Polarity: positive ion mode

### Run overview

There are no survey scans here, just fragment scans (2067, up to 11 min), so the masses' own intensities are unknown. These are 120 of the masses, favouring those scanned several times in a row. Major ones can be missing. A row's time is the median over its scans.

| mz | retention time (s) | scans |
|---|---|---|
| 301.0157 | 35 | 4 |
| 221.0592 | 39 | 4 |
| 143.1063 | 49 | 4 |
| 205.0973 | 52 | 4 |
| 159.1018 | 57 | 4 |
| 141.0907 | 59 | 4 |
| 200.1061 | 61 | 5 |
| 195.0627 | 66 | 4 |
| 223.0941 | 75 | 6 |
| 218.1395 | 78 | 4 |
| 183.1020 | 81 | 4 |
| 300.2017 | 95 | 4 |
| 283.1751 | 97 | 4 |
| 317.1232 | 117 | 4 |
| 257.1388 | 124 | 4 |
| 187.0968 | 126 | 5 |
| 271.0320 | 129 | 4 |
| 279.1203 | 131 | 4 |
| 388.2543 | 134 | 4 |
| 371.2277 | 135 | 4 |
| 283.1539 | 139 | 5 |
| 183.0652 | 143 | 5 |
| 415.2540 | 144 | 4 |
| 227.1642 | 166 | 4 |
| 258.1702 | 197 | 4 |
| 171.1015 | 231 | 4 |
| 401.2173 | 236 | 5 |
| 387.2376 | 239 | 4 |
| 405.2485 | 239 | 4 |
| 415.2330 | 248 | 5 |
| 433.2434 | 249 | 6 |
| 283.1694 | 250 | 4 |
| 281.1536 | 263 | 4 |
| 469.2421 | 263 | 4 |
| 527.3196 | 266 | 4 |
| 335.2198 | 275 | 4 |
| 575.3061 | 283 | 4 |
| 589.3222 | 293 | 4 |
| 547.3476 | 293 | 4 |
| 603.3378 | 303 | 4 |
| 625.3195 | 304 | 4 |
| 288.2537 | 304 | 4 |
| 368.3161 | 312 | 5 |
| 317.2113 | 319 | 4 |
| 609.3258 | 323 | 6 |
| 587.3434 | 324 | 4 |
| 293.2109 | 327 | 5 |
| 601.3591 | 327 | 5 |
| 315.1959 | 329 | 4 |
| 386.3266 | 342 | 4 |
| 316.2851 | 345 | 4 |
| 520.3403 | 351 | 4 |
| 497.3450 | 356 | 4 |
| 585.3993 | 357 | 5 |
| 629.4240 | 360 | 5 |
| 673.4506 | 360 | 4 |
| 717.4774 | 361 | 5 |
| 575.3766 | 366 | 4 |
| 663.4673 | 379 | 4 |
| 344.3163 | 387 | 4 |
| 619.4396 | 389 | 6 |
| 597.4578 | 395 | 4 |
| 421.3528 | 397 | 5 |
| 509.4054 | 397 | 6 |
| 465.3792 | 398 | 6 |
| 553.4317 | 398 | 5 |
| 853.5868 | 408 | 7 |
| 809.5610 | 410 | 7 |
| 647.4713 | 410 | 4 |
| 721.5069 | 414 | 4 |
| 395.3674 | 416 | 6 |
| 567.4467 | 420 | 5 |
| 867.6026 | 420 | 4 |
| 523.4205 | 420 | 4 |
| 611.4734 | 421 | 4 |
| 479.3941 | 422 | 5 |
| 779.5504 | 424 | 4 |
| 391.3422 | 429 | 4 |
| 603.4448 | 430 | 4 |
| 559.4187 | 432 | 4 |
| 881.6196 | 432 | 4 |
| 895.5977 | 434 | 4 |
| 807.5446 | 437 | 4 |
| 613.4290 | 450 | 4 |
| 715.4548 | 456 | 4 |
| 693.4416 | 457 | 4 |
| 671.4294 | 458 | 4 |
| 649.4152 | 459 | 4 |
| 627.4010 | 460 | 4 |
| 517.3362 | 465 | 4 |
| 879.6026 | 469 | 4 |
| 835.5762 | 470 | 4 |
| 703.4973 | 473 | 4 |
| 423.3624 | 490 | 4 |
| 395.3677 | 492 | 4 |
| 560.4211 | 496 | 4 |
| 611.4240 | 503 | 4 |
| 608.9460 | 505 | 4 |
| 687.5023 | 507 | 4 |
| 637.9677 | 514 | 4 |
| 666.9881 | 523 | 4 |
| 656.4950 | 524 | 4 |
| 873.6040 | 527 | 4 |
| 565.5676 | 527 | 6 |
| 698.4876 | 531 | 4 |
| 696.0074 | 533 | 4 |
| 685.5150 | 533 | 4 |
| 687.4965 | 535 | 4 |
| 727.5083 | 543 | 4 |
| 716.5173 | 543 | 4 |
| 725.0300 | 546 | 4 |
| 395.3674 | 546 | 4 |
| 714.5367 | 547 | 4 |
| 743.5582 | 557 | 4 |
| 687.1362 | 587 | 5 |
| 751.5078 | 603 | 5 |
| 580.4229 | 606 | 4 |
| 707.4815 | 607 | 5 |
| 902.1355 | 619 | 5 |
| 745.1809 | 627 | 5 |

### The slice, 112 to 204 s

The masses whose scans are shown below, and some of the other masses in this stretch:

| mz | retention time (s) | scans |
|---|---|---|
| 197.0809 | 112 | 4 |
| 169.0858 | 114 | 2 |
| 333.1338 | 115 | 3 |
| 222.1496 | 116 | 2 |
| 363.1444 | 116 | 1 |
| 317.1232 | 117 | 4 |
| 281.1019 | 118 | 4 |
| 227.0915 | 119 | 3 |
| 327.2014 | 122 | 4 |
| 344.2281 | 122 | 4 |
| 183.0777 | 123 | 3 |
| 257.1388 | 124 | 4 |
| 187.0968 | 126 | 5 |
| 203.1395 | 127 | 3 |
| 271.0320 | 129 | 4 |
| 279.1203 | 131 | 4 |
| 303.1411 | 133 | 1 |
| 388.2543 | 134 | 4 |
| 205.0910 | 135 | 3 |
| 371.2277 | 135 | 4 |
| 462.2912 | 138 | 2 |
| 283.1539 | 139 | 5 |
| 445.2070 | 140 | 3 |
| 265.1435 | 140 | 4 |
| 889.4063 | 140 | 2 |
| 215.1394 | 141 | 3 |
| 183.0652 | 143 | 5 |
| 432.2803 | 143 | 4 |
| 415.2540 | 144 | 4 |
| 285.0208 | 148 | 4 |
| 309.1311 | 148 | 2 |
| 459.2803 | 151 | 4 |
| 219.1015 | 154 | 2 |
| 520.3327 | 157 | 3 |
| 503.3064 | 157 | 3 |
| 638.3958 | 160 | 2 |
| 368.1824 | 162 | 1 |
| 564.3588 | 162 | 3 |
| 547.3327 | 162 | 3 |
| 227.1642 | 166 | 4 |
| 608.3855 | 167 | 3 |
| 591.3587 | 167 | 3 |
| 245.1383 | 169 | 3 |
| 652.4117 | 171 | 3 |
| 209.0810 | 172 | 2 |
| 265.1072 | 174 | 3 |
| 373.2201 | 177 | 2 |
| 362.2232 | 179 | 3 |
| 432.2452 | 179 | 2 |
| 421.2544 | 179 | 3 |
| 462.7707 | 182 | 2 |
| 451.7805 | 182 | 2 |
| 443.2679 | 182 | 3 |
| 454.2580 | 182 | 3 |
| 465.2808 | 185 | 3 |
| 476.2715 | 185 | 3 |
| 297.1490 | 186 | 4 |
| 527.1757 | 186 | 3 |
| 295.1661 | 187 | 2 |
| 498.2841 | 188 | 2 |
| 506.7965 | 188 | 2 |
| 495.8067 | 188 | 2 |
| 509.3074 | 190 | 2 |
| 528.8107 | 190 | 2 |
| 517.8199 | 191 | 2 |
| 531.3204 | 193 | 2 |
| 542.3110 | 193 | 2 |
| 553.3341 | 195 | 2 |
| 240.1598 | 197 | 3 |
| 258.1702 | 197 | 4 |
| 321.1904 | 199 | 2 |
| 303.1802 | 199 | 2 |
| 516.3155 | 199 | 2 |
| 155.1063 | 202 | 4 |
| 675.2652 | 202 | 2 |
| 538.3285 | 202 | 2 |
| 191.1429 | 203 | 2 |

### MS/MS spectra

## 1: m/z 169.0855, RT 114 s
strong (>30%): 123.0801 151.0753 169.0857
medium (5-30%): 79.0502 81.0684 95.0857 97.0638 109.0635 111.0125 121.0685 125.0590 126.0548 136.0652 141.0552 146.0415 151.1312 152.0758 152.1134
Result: Ion formula C9H13O3+; adduct and structure open. Confidence 1.00.
Peak formulas, by exact mass:
  169.0857: C9H13O3+ precursor
  151.0753: C9H11O2+ (H2O lost)
  141.0552: C7H9O3+ (C2H4 lost)
  125.0590: C7H9O2+ (C2H4O lost)
  123.0801: C8H11O+ (CH2O2 lost)
  97.0638: C6H9O+ (C3H4O2 lost)
  95.0857: C7H11+ (C2H2O3 lost)

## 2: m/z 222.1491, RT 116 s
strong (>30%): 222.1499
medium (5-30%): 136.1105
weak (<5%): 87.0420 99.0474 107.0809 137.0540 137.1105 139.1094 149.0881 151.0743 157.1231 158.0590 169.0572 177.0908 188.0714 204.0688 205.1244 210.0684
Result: Mass differences fit C2H7N to 177.0908. No confident formula. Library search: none.

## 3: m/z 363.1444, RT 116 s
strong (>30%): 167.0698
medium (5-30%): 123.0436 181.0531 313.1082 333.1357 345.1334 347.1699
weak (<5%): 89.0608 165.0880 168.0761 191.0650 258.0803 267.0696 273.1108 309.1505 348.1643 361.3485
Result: C19H23O7+; most likely C19H22O7 as [M+H]+. No structure assigned. Confidence 0.80.
Peak formulas, by exact mass:
  345.1334: C19H21O6+ (H2O lost)
  167.0698: C9H11O3+
  123.0436: C7H7O2+

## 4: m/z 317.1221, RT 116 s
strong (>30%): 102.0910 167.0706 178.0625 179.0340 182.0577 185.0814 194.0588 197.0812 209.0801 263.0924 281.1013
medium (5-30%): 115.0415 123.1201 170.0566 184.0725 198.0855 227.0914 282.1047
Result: Ion formula probably C14H21O8+.

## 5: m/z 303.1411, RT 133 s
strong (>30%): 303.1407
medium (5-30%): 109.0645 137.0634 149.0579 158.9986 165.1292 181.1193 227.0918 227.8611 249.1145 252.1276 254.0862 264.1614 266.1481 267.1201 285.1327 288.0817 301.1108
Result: Mass differences fit 2 H2O to 267.1201. Fragments with one fitting formula: 109.0645 C7H9O+. No confident formula. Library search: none.

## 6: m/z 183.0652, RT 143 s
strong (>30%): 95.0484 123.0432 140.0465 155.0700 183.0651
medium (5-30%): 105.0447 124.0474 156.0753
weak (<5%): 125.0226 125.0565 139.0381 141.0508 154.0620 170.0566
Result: C9H11O4+; most likely C9H10O4 as [M+H]+. No structure assigned. Confidence 0.95.
Peak formulas, by exact mass:
  183.0651: C9H11O4+ precursor
  155.0700: C8H11O3+ (CO lost)
  140.0465: C7H8O3+•
  123.0432: C7H7O2+ (C2H4O2 lost)
  95.0484: C6H7O+ (C3H4O3 lost)
Structure candidates for C9H10O4 [M+H]+, most likely first:
  Syringaldehyde, COc1cc(C=O)cc(OC)c1O 0.28
  5-hydroxy-2,4-dimethoxybenzaldehyde, COc1cc(OC)c(C=O)cc1O 0.03
  4-hydroxy-2,5-dimethoxybenzaldehyde, COc1cc(C=O)c(OC)cc1O 0.03
  not listed 0.66

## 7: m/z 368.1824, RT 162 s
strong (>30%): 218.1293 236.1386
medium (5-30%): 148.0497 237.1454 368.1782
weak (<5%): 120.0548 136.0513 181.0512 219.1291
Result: C17H26N3O6+; most likely C17H25N3O6 as [M+H]+. No structure assigned. Confidence 0.94.
Peak formulas, by exact mass:
  368.1782: C17H26N3O6+ precursor
  236.1386: C12H18N3O2+
  218.1293: C14H18O2+•
  148.0497: C7H6N3O+
Structure candidates for C17H25N3O6 [M+H]+, most likely first:
  CCCCCC(O)c1cnc2ccn(C3OC(CO)C(O)C3O)c(=O)n12 (in silico) 0.15
  not listed 0.85

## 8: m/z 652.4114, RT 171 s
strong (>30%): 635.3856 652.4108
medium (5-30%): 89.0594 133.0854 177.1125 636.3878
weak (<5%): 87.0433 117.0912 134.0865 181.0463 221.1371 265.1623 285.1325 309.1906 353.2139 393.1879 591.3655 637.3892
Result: Level 3: C28H58O15 | [M+NH4]+ | HO-PEG14-OH or isomer | OCCOCCOCCOCCOCCOCCOCCOCCOCCOCCOCCOCCOCCOCCO.
Peak formulas, by exact mass:
  652.4108: C28H62NO15+ precursor
  635.3856: C28H59O15+ (NH3 lost)
  221.1371: C10H21O5+
  177.1125: C8H17O4+
  133.0854: C6H13O3+
  117.0912: C6H13O2+
  89.0594: C4H9O2+
  87.0433: C4H7O2+

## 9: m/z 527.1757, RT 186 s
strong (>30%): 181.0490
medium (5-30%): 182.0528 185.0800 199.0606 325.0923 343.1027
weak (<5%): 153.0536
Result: [M+H]+ of C24H30O13; a weak lead is COc1cc(C(=O)OCC2OC(Oc3cc(OC)c(OC)c(OC)c3)C(O)C(O)C2O)cc(OC)c1O or something close to it. Confidence 0.53. Class: Tannins.
Peak formulas, by exact mass:
  343.1027: C15H19O9+
  325.0923: C15H17O8+
  199.0606: C9H11O5+
  185.0800: C9H13O4+
  181.0490: C9H9O4+
Structure candidates for C24H30O13 [M+H]+, most likely first:
  COc1cc(C(=O)OCC2OC(Oc3cc(OC)c(OC)c(OC)c3)C(O)C(O)C2O)cc(OC)c1O 0.12
  COc1cc(OC)c(OC2OC(COC(=O)c3cc(OC)c(O)c(OC)c3)C(O)C(O)C2O)c(OC)c1 (in silico) 0.04
  not listed 0.84

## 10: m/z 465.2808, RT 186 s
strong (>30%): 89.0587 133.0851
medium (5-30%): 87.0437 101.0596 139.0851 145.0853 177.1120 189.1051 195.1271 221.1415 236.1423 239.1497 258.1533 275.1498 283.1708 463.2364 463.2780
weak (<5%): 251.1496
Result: Fragments with one fitting formula: 101.0596 C5H9O2+, 87.0437 C4H7O2+. No confident formula. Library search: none.

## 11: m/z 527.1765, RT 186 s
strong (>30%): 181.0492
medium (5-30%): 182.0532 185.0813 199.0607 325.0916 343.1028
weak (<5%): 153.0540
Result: [M+H]+ of C24H30O13; a weak lead is COc1cc(C(=O)OCC2OC(Oc3cc(OC)c(OC)c(OC)c3)C(O)C(O)C2O)cc(OC)c1O or something close to it. Confidence 0.53. Class: Tannins.
Peak formulas, by exact mass:
  343.1028: C15H19O9+
  325.0916: C15H17O8+
  185.0813: C9H13O4+
  181.0492: C9H9O4+
  153.0540: C8H9O3+
Structure candidates for C24H30O13 [M+H]+, most likely first:
  COc1cc(C(=O)OCC2OC(Oc3cc(OC)c(OC)c(OC)c3)C(O)C(O)C2O)cc(OC)c1O 0.12
  COc1cc(OC)c(OC2OC(COC(=O)c3cc(OC)c(O)c(OC)c3)C(O)C(O)C2O)c(OC)c1 (in silico) 0.04
  not listed 0.84

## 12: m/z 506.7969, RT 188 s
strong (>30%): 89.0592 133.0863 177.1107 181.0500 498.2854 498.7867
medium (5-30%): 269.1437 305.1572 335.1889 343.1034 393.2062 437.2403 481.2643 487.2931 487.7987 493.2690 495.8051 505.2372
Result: Fragments with one fitting formula: 133.0863 C6H13O3+, 89.0592 C4H9O2+. Possible markers: 133.0863 (polyethylene glycol unit), 89.0592 (polyethylene glycol unit). No confident formula. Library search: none.

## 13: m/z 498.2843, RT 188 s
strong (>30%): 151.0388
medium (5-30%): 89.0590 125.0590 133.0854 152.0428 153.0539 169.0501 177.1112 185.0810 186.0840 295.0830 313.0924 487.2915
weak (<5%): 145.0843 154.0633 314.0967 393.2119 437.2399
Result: Ion formula probably C29H40NO6+. This scan alone may not settle the call. Confidence 0.72.
Peak formulas, by exact mass:
  313.0924: C17H15NO5+•
  295.0830: C17H13NO4+•
  185.0810: C9H13O4+
  169.0501: C8H9O4+
  153.0539: C8H9O3+
  151.0388: C8H7O3+
  125.0590: C7H9O2+

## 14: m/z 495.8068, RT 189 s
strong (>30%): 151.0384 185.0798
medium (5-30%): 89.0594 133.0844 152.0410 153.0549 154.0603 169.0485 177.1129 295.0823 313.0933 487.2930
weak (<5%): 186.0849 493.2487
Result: Fragments with one fitting formula: 154.0603 C6H8N3O2+, 153.0549 C8H9O3+, 89.0594 C4H9O2+. Possible markers: 89.0594 (polyethylene glycol unit). No confident formula. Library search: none.

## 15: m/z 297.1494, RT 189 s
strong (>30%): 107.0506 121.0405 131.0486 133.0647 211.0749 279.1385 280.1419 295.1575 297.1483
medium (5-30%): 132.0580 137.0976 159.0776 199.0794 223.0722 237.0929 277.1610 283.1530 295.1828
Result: Ion formula probably C19H21O3+. This scan alone may not settle the call.

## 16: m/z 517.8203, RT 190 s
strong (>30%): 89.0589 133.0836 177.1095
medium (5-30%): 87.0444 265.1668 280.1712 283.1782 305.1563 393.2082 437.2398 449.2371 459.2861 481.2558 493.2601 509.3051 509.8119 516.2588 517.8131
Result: Fragments with one fitting formula: 89.0589 C4H9O2+, 87.0444 C4H7O2+. Possible markers: 89.0589 (polyethylene glycol unit). No confident formula. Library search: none.

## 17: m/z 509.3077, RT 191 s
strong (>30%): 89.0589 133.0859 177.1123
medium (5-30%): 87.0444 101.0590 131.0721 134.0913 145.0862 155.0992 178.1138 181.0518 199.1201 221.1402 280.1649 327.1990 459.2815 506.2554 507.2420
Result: Fragments with one fitting formula: 145.0862 C7H13O3+, 133.0859 C6H13O3+, 89.0589 C4H9O2+, 87.0444 C4H7O2+. Possible markers: 133.0859 (polyethylene glycol unit), 89.0589 (polyethylene glycol unit). No confident formula. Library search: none.

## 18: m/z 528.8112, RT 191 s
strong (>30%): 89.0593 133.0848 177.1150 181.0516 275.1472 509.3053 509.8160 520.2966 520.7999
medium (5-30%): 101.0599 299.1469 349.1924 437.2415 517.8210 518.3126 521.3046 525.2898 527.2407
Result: Fragments with one fitting formula: 101.0599 C5H9O2+, 89.0593 C4H9O2+. Possible markers: 89.0593 (polyethylene glycol unit). No confident formula. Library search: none.

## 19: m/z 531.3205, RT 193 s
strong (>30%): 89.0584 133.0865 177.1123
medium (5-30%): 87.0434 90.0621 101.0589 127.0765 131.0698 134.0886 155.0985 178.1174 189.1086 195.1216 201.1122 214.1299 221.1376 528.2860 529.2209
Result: Fragments with one fitting formula: 131.0698 C6H11O3+, 87.0434 C4H7O2+. No confident formula. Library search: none.

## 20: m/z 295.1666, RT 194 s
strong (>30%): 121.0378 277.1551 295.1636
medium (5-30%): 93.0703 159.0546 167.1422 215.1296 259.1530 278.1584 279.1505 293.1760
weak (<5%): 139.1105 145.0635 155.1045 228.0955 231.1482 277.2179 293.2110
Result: C15H23N2O4+; most likely C15H22N2O4 as [M+H]+. No structure assigned. This scan alone may not settle the call. Confidence 0.77.
Peak formulas, by exact mass:
  295.1636: C15H23N2O4+ precursor
  277.1551: C15H21N2O3+ (H2O lost)
  231.1482: C14H19N2O+ (CH2O2 + H2O lost)
  215.1296: C14H17NO+•
  167.1422: C11H19O+
  159.0546: C9H7N2O+
  145.0635: C10H9O+
  139.1105: C9H15O+
  93.0703: C7H9+

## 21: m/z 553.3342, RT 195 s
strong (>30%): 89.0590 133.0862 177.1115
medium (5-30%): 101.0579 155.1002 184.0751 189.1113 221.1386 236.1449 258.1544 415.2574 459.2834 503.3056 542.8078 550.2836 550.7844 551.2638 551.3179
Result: Fragments with one fitting formula: 133.0862 C6H13O3+, 89.0590 C4H9O2+. Possible markers: 133.0862 (polyethylene glycol unit), 89.0590 (polyethylene glycol unit). No confident formula. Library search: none.

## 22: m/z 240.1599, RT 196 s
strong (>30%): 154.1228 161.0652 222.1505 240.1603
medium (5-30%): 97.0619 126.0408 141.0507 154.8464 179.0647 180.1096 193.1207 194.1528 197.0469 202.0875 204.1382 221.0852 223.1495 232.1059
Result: Ion formula probably C13H22NO3+.

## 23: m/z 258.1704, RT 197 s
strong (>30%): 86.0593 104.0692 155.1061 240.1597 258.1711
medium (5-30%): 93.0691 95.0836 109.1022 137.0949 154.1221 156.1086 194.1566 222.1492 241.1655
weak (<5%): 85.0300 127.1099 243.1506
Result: Mass differences fit H2O to 240.1597. Fragments with one fitting formula: 155.1061 C9H15O2+, 154.1221 C9H16NO+, 93.0691 C7H9+, 86.0593 C4H8NO+. No confident formula. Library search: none.

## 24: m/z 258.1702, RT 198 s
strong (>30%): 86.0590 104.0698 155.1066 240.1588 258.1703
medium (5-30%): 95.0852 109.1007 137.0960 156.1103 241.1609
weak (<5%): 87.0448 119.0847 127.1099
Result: C13H24NO4+; most likely C13H23NO4 as [M+H]+. No structure assigned. Confidence 0.87.
Peak formulas, by exact mass:
  258.1703: C13H24NO4+ precursor
  240.1588: C13H22NO3+ (H2O lost)
  155.1066: C9H15O2+
  137.0960: C9H13O+
  119.0847: C9H11+
  109.1007: C8H13+
  104.0698: C4H10NO2+
  95.0852: C7H11+
  86.0590: C4H8NO+

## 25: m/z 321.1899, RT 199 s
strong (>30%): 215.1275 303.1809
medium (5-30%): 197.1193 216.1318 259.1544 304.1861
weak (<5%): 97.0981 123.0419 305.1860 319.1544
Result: C15H29O7+; most likely C15H28O7 as [M+H]+. No structure assigned. Confidence 0.97.
Peak formulas, by exact mass:
  303.1809: C15H27O6+ (H2O lost)
  259.1544: C13H23O5+ (C2H6O2 lost)
  215.1275: C11H19O4+
Structure candidates for C15H28O7 [M+H]+, most likely first:
  O=C(O)CCCCCCCC(=O)OCCOCCOCCO (in silico) 0.20
  O=C(CCCCCCCC(=O)OCCOCCO)OCCO (in silico) 0.03
  not listed 0.77

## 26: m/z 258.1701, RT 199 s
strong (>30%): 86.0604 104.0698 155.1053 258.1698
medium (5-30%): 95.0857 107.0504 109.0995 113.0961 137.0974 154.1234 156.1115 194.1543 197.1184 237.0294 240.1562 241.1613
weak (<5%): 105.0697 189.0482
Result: Ion formula C13H24NO4+; adduct and structure open. This scan alone may not settle the call. Confidence 0.96.
Peak formulas, by exact mass:
  258.1698: C13H24NO4+ precursor
  194.1543: C12H20NO+ (CH2O2 + H2O lost)
  155.1053: C9H15O2+
  113.0961: C7H13O+
  105.0697: C8H9+
  104.0698: C4H10NO2+
  95.0857: C7H11+
  86.0604: C4H8NO+

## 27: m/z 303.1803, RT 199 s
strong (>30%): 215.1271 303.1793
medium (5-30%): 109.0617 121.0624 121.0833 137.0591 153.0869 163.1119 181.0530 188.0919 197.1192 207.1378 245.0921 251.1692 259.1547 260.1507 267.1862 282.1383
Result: [M+H]+ of C15H26O6; best candidate, uncertain: Tributyrin (C4:0), CCCC(=O)OCC(COC(=O)CCC)OC(=O)CCC.

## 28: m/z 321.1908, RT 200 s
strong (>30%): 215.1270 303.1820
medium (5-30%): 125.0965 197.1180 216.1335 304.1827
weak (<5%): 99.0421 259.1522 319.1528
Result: Ion formula probably C15H29O7+. This ion alone may not settle the call. Confidence 0.80.
Peak formulas, by exact mass:
  215.1270: C11H19O4+
  125.0965: C8H13O+

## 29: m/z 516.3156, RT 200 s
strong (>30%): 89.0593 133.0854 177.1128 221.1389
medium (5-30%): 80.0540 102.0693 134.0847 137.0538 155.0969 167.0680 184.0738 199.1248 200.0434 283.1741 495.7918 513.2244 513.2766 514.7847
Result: Ion formula probably C26H46NO9+.

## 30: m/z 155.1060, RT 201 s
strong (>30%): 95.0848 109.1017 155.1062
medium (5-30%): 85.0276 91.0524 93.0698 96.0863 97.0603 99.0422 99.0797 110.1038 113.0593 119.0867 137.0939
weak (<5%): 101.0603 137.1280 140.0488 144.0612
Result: C9H15O2+; most likely C9H14O2 as [M+H]+. No structure assigned. Confidence 0.89. Class: Lactones. This scan alone may not settle the call.
Peak formulas, by exact mass:
  155.1062: C9H15O2+ precursor
  113.0593: C6H9O2+ (C3H6 lost)
  109.1017: C8H13+ (CH2O2 lost)
  101.0603: C5H9O2+ (C4H6 lost)
  99.0797: C6H11O+ (C3H4O lost)
  95.0848: C7H11+ (C2H4O2 lost)
  93.0698: C7H9+ (C2H6O2 lost)
  85.0276: C4H5O2+ (C5H10 lost)
Structure candidates for C9H14O2 [M+H]+, most likely first:
  5-pent-1-enyloxolan-2-one, CCCC=CC1CCC(=O)O1 0.14
  5-(3-methylbut-1-enyl)oxolan-2-one, CC(C)C=CC1CCC(=O)O1 0.03
  not listed 0.83

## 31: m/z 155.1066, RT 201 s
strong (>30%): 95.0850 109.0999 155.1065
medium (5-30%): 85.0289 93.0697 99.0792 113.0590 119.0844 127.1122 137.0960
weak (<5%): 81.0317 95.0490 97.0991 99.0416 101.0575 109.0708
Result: C9H15O2+; most likely C9H14O2 as [M+H]+. No structure assigned. Confidence 0.90.
Peak formulas, by exact mass:
  155.1065: C9H15O2+ precursor
  137.0960: C9H13O+ (H2O lost)
  127.1122: C8H15O+ (CO lost)
  119.0844: C9H11+ (2 H2O lost)
  113.0590: C6H9O2+ (C3H6 lost)
  95.0850: C7H11+ (C2H4O2 lost)
  95.0490: C6H7O+ (C3H8O lost)
  93.0697: C7H9+ (C2H6O2 lost)
  85.0289: C4H5O2+ (C5H10 lost)
Structure candidates for C9H14O2 [M+H]+, most likely first:
  5-pent-1-enyloxolan-2-one, CCCC=CC1CCC(=O)O1 0.14
  5-(3-methylbut-1-enyl)oxolan-2-one, CC(C)C=CC1CCC(=O)O1 0.04
  not listed 0.82

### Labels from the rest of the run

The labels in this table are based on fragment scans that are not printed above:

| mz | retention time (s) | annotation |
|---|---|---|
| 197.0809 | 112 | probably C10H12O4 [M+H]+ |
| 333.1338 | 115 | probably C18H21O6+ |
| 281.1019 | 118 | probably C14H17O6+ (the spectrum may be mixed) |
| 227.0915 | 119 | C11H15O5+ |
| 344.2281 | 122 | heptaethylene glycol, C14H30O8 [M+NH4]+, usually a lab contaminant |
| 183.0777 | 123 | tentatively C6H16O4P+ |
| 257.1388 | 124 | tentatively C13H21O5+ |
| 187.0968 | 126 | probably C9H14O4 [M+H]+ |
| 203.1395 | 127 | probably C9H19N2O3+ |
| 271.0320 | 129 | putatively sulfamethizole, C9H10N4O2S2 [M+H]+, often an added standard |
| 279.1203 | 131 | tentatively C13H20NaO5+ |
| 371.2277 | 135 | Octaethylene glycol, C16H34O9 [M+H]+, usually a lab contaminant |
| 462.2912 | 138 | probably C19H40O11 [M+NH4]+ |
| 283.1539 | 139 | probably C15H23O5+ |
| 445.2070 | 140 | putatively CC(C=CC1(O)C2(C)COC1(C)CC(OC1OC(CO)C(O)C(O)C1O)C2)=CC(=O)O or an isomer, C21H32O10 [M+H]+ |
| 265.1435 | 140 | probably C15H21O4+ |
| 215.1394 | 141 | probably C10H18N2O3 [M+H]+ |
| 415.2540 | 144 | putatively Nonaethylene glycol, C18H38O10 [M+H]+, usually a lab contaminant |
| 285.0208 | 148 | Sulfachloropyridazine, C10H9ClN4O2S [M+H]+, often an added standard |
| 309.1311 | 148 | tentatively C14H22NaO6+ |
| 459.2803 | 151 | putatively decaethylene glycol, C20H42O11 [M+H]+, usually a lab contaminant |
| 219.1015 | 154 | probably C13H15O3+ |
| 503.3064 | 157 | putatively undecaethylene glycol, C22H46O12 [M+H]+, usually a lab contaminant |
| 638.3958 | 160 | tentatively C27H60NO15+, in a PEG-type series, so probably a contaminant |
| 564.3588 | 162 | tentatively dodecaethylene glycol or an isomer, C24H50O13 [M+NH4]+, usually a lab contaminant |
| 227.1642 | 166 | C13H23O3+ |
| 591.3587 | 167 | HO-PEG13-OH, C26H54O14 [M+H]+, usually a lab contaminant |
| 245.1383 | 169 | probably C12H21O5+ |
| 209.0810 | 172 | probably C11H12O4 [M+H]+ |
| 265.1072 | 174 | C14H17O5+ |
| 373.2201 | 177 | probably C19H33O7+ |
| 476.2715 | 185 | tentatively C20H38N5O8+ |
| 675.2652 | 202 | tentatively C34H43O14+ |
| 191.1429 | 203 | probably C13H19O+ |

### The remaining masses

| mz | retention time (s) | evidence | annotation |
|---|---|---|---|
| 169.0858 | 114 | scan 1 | C9H13O3+ |
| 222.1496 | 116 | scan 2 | not assigned |
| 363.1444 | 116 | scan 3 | probably C19H22O7 [M+H]+ |
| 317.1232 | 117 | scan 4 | tentatively C14H21O8+ |
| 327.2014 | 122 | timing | probably [M+H]+ of the molecule that gives 344.2281 (heptaethylene glycol), usually a lab contaminant |
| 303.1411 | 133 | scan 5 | not assigned |
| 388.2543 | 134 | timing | probably [M+NH4]+ of the molecule that gives 371.2277 (Octaethylene glycol), usually a lab contaminant |
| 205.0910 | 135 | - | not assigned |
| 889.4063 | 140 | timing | probably [2M+H]+ of the molecule that gives 445.2070 (C21H32O10) |
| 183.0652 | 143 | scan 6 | probably C9H10O4 [M+H]+ |
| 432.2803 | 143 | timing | probably [M+NH4]+ of the molecule that gives 415.2540 (putatively Nonaethylene glycol), usually a lab contaminant |
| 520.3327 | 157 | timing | probably [M+NH4]+ of the molecule that gives 503.3064 (putatively undecaethylene glycol), usually a lab contaminant |
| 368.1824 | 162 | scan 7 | probably C17H25N3O6 [M+H]+ |
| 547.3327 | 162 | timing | probably [M+H]+ of the molecule that gives 564.3588 (tentatively dodecaethylene glycol or an isomer), usually a lab contaminant |
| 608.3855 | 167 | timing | probably [M+NH4]+ of the molecule that gives 591.3587 (HO-PEG13-OH), usually a lab contaminant |
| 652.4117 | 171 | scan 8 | tentatively HO-PEG14-OH or an isomer, C28H58O15 [M+NH4]+, usually a lab contaminant |
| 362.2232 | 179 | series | probably a PEG-type polymer or detergent, one of a series with steps of C2H4O |
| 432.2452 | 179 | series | probably a PEG-type polymer or detergent, one of a series with steps of C2H4O |
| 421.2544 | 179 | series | probably a PEG-type polymer or detergent, one of a series with steps of C2H4O |
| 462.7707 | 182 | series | probably a PEG-type polymer or detergent, one of a series with steps of C2H4O |
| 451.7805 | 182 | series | probably a PEG-type polymer or detergent, one of a series with steps of C2H4O |
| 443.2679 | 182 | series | probably a PEG-type polymer or detergent, one of a series with steps of C2H4O |
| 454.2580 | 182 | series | probably a PEG-type polymer or detergent, one of a series with steps of C2H4O |
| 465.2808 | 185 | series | probably a PEG-type polymer or detergent, one of a series with steps of C2H4O |
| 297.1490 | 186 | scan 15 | tentatively C19H21O3+ |
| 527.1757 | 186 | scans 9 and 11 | tentatively COc1cc(C(=O)OCC2OC(Oc3cc(OC)c(OC)c(OC)c3)C(O)C(O)C2O)cc(OC)c1O or an isomer, C24H30O13 [M+H]+ |
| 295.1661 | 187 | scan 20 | probably C15H22N2O4 [M+H]+ |
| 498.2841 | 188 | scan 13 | tentatively C29H40NO6+, in a PEG-type series, so probably a contaminant |
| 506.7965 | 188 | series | probably a PEG-type polymer or detergent, one of a series with steps of C2H4O |
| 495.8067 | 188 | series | probably a PEG-type polymer or detergent, one of a series with steps of C2H4O |
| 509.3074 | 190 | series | probably a PEG-type polymer or detergent, one of a series with steps of C2H4O |
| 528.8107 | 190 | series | probably a PEG-type polymer or detergent, one of a series with steps of C2H4O |
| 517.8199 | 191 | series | probably a PEG-type polymer or detergent, one of a series with steps of C2H4O |
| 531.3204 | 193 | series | probably a PEG-type polymer or detergent, one of a series with steps of C2H4O |
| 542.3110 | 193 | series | probably a PEG-type polymer or detergent, one of a series with steps of C2H4O |
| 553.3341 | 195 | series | probably a PEG-type polymer or detergent, one of a series with steps of C2H4O |
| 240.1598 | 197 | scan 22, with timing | probably [M+H-H2O]+ of the molecule that gives 258.1702 (C13H23NO4) |
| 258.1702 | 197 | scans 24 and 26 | probably C13H23NO4 [M+H]+ |
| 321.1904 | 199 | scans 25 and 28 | probably C15H28O7 [M+H]+, in a PEG-type series, so probably a contaminant |
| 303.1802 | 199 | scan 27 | tentatively Tributyrin (C4:0), C15H26O6 [M+H]+ |
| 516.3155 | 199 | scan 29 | tentatively C26H46NO9+, in a PEG-type series, so probably a contaminant |
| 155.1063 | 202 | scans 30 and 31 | probably C9H14O2 [M+H]+ |
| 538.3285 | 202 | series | probably a PEG-type polymer or detergent, one of a series with steps of C2H4O |

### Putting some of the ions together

- At 122 s, 2 masses probably come from one molecule, heptaethylene glycol (C14H30O8), usually a lab contaminant: 344.2281 [M+NH4]+ and 327.2014 [M+H]+.
- At 135 s, 2 masses probably come from one molecule, Octaethylene glycol (C16H34O9), usually a lab contaminant: 371.2277 [M+H]+ and 388.2543 [M+NH4]+.
- At 140 s, 2 masses probably come from one molecule, putatively CC(C=CC1(O)C2(C)COC1(C)CC(OC1OC(CO)C(O)C(O)C1O)C2)=CC(=O)O or an isomer (C21H32O10): 445.2070 [M+H]+ and 889.4063 [2M+H]+.
- At 144 s, 2 masses probably come from one molecule, putatively Nonaethylene glycol (C18H38O10), usually a lab contaminant: 415.2540 [M+H]+ and 432.2803 [M+NH4]+.
- At 157 s, 2 masses probably come from one molecule, putatively undecaethylene glycol (C22H46O12), usually a lab contaminant: 503.3064 [M+H]+ and 520.3327 [M+NH4]+.
- At 162 s, 2 masses probably come from one molecule, tentatively dodecaethylene glycol or an isomer (C24H50O13), usually a lab contaminant: 564.3588 [M+NH4]+ and 547.3327 [M+H]+.
- At 167 s, 2 masses probably come from one molecule, HO-PEG13-OH (C26H54O14), usually a lab contaminant: 591.3587 [M+H]+ and 608.3855 [M+NH4]+.
- At 197 s, 2 masses probably come from one molecule, C13H23NO4: 258.1702 [M+H]+ and 240.1598 [M+H-H2O]+.